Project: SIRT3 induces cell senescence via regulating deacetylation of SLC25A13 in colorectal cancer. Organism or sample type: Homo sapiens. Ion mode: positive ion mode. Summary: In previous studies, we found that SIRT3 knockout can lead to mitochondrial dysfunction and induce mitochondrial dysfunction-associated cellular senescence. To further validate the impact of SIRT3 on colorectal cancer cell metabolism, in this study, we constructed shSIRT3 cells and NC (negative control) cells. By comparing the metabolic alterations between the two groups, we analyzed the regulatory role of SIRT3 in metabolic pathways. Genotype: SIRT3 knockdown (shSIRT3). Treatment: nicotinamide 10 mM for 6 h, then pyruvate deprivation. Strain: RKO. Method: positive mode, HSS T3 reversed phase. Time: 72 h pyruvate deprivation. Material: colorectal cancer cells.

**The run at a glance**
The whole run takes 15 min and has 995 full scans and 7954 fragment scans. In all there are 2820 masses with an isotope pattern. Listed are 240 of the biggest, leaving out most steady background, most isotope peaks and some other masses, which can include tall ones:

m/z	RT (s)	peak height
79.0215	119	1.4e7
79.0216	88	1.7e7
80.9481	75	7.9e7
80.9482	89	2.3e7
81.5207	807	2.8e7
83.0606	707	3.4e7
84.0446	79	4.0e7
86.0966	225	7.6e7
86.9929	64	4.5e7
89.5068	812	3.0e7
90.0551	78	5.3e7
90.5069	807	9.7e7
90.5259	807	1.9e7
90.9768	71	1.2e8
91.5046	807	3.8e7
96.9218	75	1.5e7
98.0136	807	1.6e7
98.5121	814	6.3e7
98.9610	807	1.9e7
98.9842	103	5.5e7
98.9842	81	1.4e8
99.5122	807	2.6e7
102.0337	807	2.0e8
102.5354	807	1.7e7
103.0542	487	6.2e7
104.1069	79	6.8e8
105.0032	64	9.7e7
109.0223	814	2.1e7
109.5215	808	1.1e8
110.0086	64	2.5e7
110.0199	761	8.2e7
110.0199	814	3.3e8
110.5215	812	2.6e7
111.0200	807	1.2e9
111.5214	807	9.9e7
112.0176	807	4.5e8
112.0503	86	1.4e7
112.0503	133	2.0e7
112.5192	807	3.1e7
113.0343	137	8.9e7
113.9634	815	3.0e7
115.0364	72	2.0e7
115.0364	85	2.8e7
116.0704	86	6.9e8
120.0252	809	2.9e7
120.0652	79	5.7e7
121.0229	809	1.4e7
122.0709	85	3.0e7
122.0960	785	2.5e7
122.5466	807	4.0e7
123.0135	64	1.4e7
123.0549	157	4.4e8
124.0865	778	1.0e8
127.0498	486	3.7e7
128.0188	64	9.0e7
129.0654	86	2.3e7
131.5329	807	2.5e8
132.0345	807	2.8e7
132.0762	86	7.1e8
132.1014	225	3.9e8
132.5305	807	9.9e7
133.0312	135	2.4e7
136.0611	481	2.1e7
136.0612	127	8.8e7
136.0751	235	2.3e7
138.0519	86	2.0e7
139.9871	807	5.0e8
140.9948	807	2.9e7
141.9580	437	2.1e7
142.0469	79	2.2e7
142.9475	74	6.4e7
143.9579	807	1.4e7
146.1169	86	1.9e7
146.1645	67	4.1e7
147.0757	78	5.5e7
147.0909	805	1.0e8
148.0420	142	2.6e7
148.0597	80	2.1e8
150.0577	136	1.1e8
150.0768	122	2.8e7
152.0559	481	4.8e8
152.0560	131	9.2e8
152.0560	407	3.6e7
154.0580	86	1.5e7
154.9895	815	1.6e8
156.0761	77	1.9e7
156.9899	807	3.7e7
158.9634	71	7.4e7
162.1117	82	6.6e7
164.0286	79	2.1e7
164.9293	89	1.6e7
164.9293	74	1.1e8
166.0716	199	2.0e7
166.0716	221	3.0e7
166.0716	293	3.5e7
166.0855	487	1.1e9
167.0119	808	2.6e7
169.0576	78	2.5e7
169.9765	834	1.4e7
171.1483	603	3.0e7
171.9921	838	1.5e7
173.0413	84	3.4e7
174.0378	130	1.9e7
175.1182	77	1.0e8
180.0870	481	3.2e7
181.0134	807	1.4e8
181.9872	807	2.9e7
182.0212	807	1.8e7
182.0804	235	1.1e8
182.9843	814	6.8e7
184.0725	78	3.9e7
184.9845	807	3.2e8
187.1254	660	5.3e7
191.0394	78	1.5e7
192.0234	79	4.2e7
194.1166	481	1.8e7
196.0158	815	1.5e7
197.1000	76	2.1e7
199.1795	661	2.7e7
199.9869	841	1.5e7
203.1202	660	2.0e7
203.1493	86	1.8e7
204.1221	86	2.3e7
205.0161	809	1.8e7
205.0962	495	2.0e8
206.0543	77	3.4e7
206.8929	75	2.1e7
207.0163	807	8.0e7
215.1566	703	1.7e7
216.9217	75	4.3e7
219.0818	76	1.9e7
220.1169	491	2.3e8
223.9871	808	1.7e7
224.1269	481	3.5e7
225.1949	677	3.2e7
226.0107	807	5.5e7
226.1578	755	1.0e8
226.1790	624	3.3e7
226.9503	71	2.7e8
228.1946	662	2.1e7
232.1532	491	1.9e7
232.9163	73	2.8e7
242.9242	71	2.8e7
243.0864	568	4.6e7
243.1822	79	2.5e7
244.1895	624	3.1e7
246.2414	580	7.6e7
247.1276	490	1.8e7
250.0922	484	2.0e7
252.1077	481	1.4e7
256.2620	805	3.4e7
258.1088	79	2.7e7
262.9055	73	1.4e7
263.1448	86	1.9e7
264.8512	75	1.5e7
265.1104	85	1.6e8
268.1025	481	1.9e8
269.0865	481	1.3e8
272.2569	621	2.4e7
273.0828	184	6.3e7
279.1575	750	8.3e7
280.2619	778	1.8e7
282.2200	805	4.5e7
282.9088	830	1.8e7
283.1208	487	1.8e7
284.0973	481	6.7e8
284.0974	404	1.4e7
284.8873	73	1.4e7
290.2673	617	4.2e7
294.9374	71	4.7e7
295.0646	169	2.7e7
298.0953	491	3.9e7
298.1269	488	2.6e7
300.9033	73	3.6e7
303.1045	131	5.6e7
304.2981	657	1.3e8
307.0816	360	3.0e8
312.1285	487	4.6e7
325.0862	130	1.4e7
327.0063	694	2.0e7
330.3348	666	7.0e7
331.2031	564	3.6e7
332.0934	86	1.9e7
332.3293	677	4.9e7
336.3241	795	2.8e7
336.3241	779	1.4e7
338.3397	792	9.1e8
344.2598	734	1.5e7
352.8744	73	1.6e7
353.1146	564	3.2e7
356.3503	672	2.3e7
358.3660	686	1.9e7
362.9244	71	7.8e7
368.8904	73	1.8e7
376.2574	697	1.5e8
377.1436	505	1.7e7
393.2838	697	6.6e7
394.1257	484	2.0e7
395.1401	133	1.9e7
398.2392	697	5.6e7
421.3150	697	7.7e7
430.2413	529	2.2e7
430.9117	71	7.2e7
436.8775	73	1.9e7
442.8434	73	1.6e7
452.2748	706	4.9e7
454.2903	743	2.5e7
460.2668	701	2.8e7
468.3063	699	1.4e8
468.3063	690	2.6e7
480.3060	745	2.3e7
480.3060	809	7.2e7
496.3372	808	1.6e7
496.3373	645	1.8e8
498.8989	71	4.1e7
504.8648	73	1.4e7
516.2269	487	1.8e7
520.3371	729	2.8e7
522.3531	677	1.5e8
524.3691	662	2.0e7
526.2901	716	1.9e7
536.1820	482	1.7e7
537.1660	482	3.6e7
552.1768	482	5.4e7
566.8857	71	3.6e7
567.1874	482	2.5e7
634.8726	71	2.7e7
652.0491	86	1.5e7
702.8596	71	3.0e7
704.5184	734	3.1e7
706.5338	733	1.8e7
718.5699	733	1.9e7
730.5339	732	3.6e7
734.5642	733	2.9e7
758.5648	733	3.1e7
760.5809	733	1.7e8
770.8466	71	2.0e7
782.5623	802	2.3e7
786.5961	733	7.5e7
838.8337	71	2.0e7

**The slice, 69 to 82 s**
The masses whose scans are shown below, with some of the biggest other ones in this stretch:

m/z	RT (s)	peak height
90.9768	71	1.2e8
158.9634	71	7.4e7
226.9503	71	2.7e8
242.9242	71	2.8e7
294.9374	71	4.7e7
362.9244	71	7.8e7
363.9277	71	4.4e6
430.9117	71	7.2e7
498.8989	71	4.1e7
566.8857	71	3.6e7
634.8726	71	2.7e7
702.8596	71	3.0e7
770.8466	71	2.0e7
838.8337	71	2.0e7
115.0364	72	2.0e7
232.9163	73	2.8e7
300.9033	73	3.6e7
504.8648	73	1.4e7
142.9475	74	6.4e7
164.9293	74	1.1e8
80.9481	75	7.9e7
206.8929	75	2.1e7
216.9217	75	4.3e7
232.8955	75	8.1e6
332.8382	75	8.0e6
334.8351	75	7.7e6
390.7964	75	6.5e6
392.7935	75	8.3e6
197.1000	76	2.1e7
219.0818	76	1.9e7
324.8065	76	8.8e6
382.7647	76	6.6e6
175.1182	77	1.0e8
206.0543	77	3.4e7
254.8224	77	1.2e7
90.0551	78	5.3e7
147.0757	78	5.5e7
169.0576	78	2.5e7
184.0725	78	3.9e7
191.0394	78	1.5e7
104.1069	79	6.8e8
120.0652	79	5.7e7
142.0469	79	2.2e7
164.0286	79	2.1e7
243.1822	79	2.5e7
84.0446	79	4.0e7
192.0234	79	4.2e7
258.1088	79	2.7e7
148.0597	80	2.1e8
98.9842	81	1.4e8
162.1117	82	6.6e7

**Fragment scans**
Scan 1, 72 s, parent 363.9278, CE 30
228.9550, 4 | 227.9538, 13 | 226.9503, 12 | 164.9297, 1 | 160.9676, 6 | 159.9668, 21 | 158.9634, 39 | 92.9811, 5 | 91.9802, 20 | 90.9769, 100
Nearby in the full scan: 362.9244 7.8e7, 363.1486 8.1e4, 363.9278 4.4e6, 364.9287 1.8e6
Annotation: Reads as inorganic or metal-containing ion. Estimated probability 0.80.

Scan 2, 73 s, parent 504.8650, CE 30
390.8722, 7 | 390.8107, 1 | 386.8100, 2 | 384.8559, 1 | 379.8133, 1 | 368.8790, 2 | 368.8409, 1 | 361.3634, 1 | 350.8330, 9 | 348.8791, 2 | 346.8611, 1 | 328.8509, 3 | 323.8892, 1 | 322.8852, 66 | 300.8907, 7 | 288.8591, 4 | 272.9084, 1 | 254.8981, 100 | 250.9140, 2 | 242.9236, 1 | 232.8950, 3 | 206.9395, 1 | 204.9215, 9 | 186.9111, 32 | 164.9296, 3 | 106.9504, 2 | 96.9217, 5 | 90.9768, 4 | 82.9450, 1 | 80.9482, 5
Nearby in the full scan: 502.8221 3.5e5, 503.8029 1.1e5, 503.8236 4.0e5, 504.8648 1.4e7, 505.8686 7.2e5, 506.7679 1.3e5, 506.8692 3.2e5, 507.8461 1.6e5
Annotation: Reads as inorganic or metal-containing ion. Estimated probability 0.80.

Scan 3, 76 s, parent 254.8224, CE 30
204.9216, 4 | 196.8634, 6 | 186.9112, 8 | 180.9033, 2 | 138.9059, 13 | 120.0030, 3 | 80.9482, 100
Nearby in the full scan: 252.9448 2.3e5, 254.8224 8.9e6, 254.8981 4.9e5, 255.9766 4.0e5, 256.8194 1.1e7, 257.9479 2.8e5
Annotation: Likely salt cluster ion: Cl4Na5+. Estimated probability 0.97.

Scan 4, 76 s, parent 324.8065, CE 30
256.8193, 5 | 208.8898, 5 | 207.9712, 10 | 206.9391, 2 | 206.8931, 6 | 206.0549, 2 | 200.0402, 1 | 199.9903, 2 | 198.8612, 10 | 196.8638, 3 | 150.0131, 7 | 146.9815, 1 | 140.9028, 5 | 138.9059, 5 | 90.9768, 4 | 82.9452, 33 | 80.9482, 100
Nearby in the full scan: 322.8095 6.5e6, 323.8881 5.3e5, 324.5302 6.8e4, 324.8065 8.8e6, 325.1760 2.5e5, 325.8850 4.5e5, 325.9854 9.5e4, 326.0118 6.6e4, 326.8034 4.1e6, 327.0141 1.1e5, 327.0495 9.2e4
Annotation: Reads as inorganic or metal-containing ion. Estimated probability 0.80.

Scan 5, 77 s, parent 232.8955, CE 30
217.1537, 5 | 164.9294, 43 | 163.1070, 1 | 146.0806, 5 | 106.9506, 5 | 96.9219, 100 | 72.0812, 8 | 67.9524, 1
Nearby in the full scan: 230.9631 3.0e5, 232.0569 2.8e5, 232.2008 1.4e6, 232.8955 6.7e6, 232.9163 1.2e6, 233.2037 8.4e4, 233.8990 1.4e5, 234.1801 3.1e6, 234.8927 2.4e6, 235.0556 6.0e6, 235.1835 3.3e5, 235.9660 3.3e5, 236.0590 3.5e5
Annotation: Likely salt cluster ion: C2O2ClF3Na2K+. Estimated probability 0.96.

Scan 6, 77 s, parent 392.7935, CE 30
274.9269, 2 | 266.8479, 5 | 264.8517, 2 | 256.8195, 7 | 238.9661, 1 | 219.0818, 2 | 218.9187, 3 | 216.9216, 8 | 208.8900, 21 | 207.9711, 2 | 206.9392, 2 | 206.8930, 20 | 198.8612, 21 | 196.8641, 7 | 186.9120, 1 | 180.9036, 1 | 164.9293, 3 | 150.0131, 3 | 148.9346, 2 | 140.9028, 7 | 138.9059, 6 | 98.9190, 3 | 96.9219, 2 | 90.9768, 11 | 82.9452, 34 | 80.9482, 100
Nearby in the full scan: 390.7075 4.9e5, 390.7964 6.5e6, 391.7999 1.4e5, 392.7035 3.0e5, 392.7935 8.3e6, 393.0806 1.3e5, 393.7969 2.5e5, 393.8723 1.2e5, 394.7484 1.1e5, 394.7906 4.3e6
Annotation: Reads as inorganic or metal-containing ion. Estimated probability 0.80.

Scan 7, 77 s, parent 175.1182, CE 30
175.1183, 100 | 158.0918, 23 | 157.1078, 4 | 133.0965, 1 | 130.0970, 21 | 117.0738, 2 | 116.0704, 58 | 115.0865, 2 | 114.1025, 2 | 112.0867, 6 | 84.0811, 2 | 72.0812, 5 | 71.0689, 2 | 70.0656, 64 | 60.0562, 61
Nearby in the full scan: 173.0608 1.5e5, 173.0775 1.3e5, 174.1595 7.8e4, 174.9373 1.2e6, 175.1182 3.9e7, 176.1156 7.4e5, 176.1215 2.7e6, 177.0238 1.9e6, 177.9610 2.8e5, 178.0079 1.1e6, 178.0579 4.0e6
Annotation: [M+H]+ of Arginine (C6H14N4O2); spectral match. N=C(N)NCCCC(N)C(=O)O. Belongs to Organic acids and derivatives / Carboxylic acids and derivatives.
Peak assignments: 70.0656 C4H8N+ (C2H7N3O2 lost); 72.0812 C4H10N+ (C2H5N3O2 lost); 112.0867 C5H10N3+ (CH5NO2 lost); 114.1025 C5H12N3+ (CH3NO2 lost); 115.0865 C5H11N2O+ (CH4N2O lost); 116.0704 C5H10NO2+ (CH5N3 lost); 130.0970 C5H12N3O+ (CH3NO lost); 157.1078 C6H13N4O+ (H2O lost); 158.0918 C6H12N3O2+ (NH3 lost); 175.1183 C6H15N4O2+ (precursor)

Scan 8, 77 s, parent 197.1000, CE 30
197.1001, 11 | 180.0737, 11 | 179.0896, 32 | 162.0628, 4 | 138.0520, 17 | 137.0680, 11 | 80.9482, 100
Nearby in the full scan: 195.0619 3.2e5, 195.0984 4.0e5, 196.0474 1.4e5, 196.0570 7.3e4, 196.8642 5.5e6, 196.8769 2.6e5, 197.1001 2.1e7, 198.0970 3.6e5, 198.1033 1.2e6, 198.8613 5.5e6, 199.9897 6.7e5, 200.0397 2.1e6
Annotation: Appears at about the same time as scan 7, and the two masses fit one molecule, C6H14N4O2, as [M+H]+ there and [M+Na]+ here. So this ion is probably C6H14N4NaO2+.

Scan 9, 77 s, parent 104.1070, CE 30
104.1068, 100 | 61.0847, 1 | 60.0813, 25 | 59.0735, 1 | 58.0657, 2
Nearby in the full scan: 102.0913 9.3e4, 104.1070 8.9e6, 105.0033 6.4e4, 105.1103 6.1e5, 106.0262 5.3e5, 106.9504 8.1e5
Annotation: [M]+ of C5H14NO; best candidate, uncertain: Choline, C[N+](C)(C)CCO. Estimated probability 0.69. Likely class: Organonitrogen compounds.
Peak assignments: 58.0657 C3H8N+ (C2H6O lost); 60.0813 C3H10N+ (C2H4O lost); 104.1068 C5H14NO+ (precursor)
Possible structures for C5H14NO [M]+ (probability): Choline, C[N+](C)(C)CCO: 0.69; something else: 0.31

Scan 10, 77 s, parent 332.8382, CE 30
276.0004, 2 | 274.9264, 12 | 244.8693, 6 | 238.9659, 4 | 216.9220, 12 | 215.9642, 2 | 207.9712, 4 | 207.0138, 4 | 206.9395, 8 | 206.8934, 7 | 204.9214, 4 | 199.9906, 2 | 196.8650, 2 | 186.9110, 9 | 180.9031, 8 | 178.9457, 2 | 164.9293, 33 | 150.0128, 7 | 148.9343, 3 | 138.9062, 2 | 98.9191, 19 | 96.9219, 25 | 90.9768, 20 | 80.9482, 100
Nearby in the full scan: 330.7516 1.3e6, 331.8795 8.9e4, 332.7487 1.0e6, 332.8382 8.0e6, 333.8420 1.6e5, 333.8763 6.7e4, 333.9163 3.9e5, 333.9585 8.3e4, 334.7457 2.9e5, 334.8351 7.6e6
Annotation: Reads as inorganic or metal-containing ion. Estimated probability 0.80.

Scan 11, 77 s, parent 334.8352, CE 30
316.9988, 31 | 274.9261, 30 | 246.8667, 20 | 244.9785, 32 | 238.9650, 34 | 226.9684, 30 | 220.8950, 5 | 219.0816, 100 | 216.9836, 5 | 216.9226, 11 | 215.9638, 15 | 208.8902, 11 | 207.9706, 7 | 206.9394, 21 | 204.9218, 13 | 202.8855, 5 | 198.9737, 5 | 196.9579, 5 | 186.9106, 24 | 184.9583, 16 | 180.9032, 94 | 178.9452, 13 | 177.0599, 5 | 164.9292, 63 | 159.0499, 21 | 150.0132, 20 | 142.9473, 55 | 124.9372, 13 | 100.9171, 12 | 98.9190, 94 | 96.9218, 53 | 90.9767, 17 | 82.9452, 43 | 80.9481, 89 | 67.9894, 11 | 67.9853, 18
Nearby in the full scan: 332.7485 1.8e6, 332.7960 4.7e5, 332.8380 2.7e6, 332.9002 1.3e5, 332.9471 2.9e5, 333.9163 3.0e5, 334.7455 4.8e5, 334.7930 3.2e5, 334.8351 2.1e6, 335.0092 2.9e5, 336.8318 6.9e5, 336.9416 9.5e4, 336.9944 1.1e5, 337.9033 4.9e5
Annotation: Reads as inorganic or metal-containing ion. Estimated probability 0.80.

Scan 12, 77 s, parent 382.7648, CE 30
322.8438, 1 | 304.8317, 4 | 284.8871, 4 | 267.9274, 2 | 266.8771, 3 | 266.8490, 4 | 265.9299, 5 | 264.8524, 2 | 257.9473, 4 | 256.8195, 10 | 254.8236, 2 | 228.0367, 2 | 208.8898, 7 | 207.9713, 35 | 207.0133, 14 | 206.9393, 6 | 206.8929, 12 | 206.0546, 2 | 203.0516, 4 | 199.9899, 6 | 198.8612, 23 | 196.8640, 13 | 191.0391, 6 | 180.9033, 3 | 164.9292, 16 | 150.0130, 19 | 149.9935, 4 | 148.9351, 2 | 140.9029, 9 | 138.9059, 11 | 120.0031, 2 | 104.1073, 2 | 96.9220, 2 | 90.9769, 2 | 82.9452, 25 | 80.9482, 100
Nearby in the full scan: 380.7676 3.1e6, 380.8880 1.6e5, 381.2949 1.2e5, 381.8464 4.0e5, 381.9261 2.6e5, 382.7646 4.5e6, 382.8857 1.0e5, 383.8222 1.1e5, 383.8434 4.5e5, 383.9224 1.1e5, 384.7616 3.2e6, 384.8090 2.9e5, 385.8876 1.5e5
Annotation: Reads as inorganic or metal-containing ion. Estimated probability 0.80.

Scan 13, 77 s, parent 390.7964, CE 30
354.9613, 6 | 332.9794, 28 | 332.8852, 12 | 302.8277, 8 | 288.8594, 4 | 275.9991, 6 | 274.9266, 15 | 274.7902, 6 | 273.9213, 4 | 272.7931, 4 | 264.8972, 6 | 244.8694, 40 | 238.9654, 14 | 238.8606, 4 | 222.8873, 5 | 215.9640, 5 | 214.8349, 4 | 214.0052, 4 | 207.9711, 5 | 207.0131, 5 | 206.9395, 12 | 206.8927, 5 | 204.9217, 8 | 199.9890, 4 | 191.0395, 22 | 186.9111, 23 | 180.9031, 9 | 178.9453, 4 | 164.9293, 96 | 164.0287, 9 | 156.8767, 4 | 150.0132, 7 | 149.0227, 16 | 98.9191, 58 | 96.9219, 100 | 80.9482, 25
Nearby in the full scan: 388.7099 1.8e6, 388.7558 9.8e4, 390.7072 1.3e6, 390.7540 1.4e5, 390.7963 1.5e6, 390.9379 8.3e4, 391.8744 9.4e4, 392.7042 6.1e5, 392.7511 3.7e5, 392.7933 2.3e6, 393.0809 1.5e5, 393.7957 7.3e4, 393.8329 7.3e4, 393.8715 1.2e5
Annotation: Reads as inorganic or metal-containing ion. Estimated probability 0.65. The spectrum may be mixed.

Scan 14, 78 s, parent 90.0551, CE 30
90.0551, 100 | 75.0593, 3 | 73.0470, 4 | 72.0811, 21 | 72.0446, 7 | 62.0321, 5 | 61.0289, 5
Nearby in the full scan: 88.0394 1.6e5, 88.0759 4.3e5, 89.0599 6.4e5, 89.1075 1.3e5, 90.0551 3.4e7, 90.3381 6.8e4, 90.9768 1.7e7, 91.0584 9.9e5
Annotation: C3H8NO2+; most likely C3H7NO2 as [M+H]+. No structure assigned.

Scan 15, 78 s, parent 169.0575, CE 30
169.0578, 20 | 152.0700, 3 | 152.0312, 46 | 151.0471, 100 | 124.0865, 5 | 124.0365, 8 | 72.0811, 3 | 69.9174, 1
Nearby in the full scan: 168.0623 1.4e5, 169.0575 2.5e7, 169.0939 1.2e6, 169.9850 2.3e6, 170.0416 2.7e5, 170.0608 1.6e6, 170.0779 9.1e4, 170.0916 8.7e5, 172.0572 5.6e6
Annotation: [M+Na]+ of C5H10N2O3: Glutamine, NC(=O)CCC(N)C(=O)O. Estimated probability 0.94. Likely class: Carboxylic acids and derivatives.
Peak assignments: 124.0365 C4H7NNaO2+ (CH3NO lost); 151.0471 C5H8N2NaO2+ (H2O lost); 152.0312 C5H7NNaO3+ (NH3 lost); 169.0578 C5H10N2NaO3+ (precursor)
Possible structures for C5H10N2O3 [M+Na]+ (probability): Glutamine, NC(=O)CCC(N)C(=O)O: 0.94; something else: 0.06

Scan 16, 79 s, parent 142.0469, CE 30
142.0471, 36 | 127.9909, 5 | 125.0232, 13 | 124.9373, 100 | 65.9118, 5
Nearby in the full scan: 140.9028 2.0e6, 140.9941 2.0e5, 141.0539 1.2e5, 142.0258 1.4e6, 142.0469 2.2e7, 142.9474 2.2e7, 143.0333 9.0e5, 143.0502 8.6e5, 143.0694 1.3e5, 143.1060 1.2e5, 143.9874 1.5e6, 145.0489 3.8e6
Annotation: The ion is C4H9NNaO3+. Another ion of the same compound would help confirm this. Some main peaks are unassigned, so the spectrum may be mixed.

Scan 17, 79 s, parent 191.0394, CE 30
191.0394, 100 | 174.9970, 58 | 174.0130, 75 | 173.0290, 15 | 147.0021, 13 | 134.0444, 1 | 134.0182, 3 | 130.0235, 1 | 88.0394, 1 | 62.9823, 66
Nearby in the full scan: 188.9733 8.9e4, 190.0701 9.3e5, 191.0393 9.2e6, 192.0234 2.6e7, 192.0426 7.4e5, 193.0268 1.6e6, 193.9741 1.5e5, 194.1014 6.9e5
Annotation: Elutes with scan 15, and together they fit one molecule, C5H10N2O3, as [M+Na]+ there and [M+2Na-H]+ here. Without that clue: Losses from the precursor: NH3 to 174.0130, H2O to 173.0290.

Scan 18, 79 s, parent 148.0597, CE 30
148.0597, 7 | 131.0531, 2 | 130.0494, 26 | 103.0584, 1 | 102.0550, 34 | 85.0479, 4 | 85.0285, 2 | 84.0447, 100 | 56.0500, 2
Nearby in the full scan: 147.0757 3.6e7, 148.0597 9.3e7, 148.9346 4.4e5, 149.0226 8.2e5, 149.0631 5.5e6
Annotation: C5H9NO4, seen as [M+H]+. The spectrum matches glutamic acid, NC(CCC(=O)O)C(=O)O (MSI level 2). Class: Organic acids and derivatives > Carboxylic acids and derivatives.
Peak assignments: 56.0500 C3H6N+ (C2H4O4 lost); 84.0447 C4H6NO+ (CH2O2 + H2O lost); 85.0285 C4H5O2+ (CH5NO2 lost); 102.0550 C4H8NO2+ (CH2O2 lost); 130.0494 C5H8NO3+ (H2O lost); 148.0597 C5H10NO4+ (precursor)

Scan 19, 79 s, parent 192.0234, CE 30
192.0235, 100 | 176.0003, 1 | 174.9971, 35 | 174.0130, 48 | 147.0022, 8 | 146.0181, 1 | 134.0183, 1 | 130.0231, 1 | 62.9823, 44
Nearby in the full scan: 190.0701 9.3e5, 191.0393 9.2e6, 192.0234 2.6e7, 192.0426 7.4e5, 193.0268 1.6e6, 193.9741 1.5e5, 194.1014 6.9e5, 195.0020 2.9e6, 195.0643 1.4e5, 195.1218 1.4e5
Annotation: Comes out with scan 18, and the two masses fit one molecule, C5H9NO4, as [M+H]+ there and [M+2Na-H]+ here. From this scan alone: Losses from the precursor: NH3 to 174.9971, H2O to 174.0130, CH3NO to 147.0022, C5H7NO3 to 62.9823.

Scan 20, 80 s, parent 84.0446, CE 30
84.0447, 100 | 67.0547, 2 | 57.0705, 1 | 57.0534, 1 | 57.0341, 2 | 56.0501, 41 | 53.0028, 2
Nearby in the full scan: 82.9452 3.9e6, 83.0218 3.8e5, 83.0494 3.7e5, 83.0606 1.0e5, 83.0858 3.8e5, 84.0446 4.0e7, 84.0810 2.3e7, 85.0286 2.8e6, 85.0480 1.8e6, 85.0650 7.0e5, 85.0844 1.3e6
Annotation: Comes out with scan 18, which has this ion among its fragments, so it may be a piece formed before the scan. Without that clue: Ion formula probably C4H6NO+. Estimated probability 0.83.
Peak assignments: 53.0028 C3HO+ (CH5N lost); 56.0501 C3H6N+ (CO lost); 57.0341 C3H5O+ (HCN lost); 84.0447 C4H6NO+ (precursor)

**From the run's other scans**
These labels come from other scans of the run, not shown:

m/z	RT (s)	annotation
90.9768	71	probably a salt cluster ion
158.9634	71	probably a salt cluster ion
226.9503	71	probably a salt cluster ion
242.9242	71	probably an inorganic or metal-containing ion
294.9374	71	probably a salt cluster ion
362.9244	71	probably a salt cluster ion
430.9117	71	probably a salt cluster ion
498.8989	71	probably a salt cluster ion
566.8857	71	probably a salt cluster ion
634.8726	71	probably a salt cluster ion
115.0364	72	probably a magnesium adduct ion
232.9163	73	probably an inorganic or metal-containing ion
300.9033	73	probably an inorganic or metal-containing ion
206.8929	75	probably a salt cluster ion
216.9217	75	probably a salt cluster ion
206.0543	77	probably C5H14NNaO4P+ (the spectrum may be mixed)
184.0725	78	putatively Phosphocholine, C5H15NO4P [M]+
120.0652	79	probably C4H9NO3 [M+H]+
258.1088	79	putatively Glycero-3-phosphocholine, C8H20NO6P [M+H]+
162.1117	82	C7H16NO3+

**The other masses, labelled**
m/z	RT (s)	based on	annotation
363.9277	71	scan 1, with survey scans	probably an isotope peak of 362.9244
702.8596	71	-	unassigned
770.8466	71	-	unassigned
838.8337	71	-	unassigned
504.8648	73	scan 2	probably an inorganic or metal-containing ion
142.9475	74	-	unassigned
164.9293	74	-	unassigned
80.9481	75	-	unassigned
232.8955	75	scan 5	probably a salt cluster ion
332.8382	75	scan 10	probably an inorganic or metal-containing ion
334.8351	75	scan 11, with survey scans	probably an isotope peak of 332.8382
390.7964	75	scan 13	probably an inorganic or metal-containing ion
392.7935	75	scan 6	probably an inorganic or metal-containing ion
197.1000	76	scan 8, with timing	probably [M+Na]+ of the molecule that gives 175.1182 (putatively Arginine)
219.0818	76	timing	probably [M+2Na-H]+ of the molecule that gives 175.1182 (putatively Arginine)
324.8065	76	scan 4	probably an inorganic or metal-containing ion
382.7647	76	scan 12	probably an inorganic or metal-containing ion
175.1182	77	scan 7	putatively Arginine, C6H14N4O2 [M+H]+
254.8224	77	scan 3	probably a salt cluster ion
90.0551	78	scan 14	probably C3H7NO2 [M+H]+
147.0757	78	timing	probably [M+H]+ of the molecule that gives 169.0576 (Glutamine)
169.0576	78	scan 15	Glutamine, C5H10N2O3 [M+Na]+
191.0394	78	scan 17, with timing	probably [M+2Na-H]+ of the molecule that gives 169.0576 (Glutamine)
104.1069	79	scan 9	tentatively Choline, C5H14NO [M]+
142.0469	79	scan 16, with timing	probably [M+Na]+ of the molecule that gives 120.0652 (C4H9NO3)
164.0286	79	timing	probably [M+2Na-H]+ of the molecule that gives 120.0652 (C4H9NO3)
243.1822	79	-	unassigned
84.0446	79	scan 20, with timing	C4H6NO+, probably an in-source fragment of the molecule that gives 148.0597 (putatively glutamic acid)
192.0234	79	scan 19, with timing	probably [M+2Na-H]+ of the molecule that gives 148.0597 (putatively glutamic acid)
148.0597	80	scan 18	putatively glutamic acid, C5H9NO4 [M+H]+
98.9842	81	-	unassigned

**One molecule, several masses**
- At 77 s, 3 masses probably come from one molecule, putatively Arginine (C6H14N4O2): 175.1182 [M+H]+, 197.1000 [M+Na]+ and 219.0818 [M+2Na-H]+.
- At 78 s, 3 masses probably come from one molecule, Glutamine (C5H10N2O3): 169.0576 [M+Na]+, 147.0757 [M+H]+ and 191.0394 [M+2Na-H]+.
- At 79 s, 3 masses probably come from one molecule, C4H9NO3: 120.0652 [M+H]+, 142.0469 [M+Na]+ and 164.0286 [M+2Na-H]+.
- At 80 s, 3 masses probably come from one molecule, putatively glutamic acid (C5H9NO4): 148.0597 [M+H]+, 192.0234 [M+2Na-H]+ and 84.0446 fragment.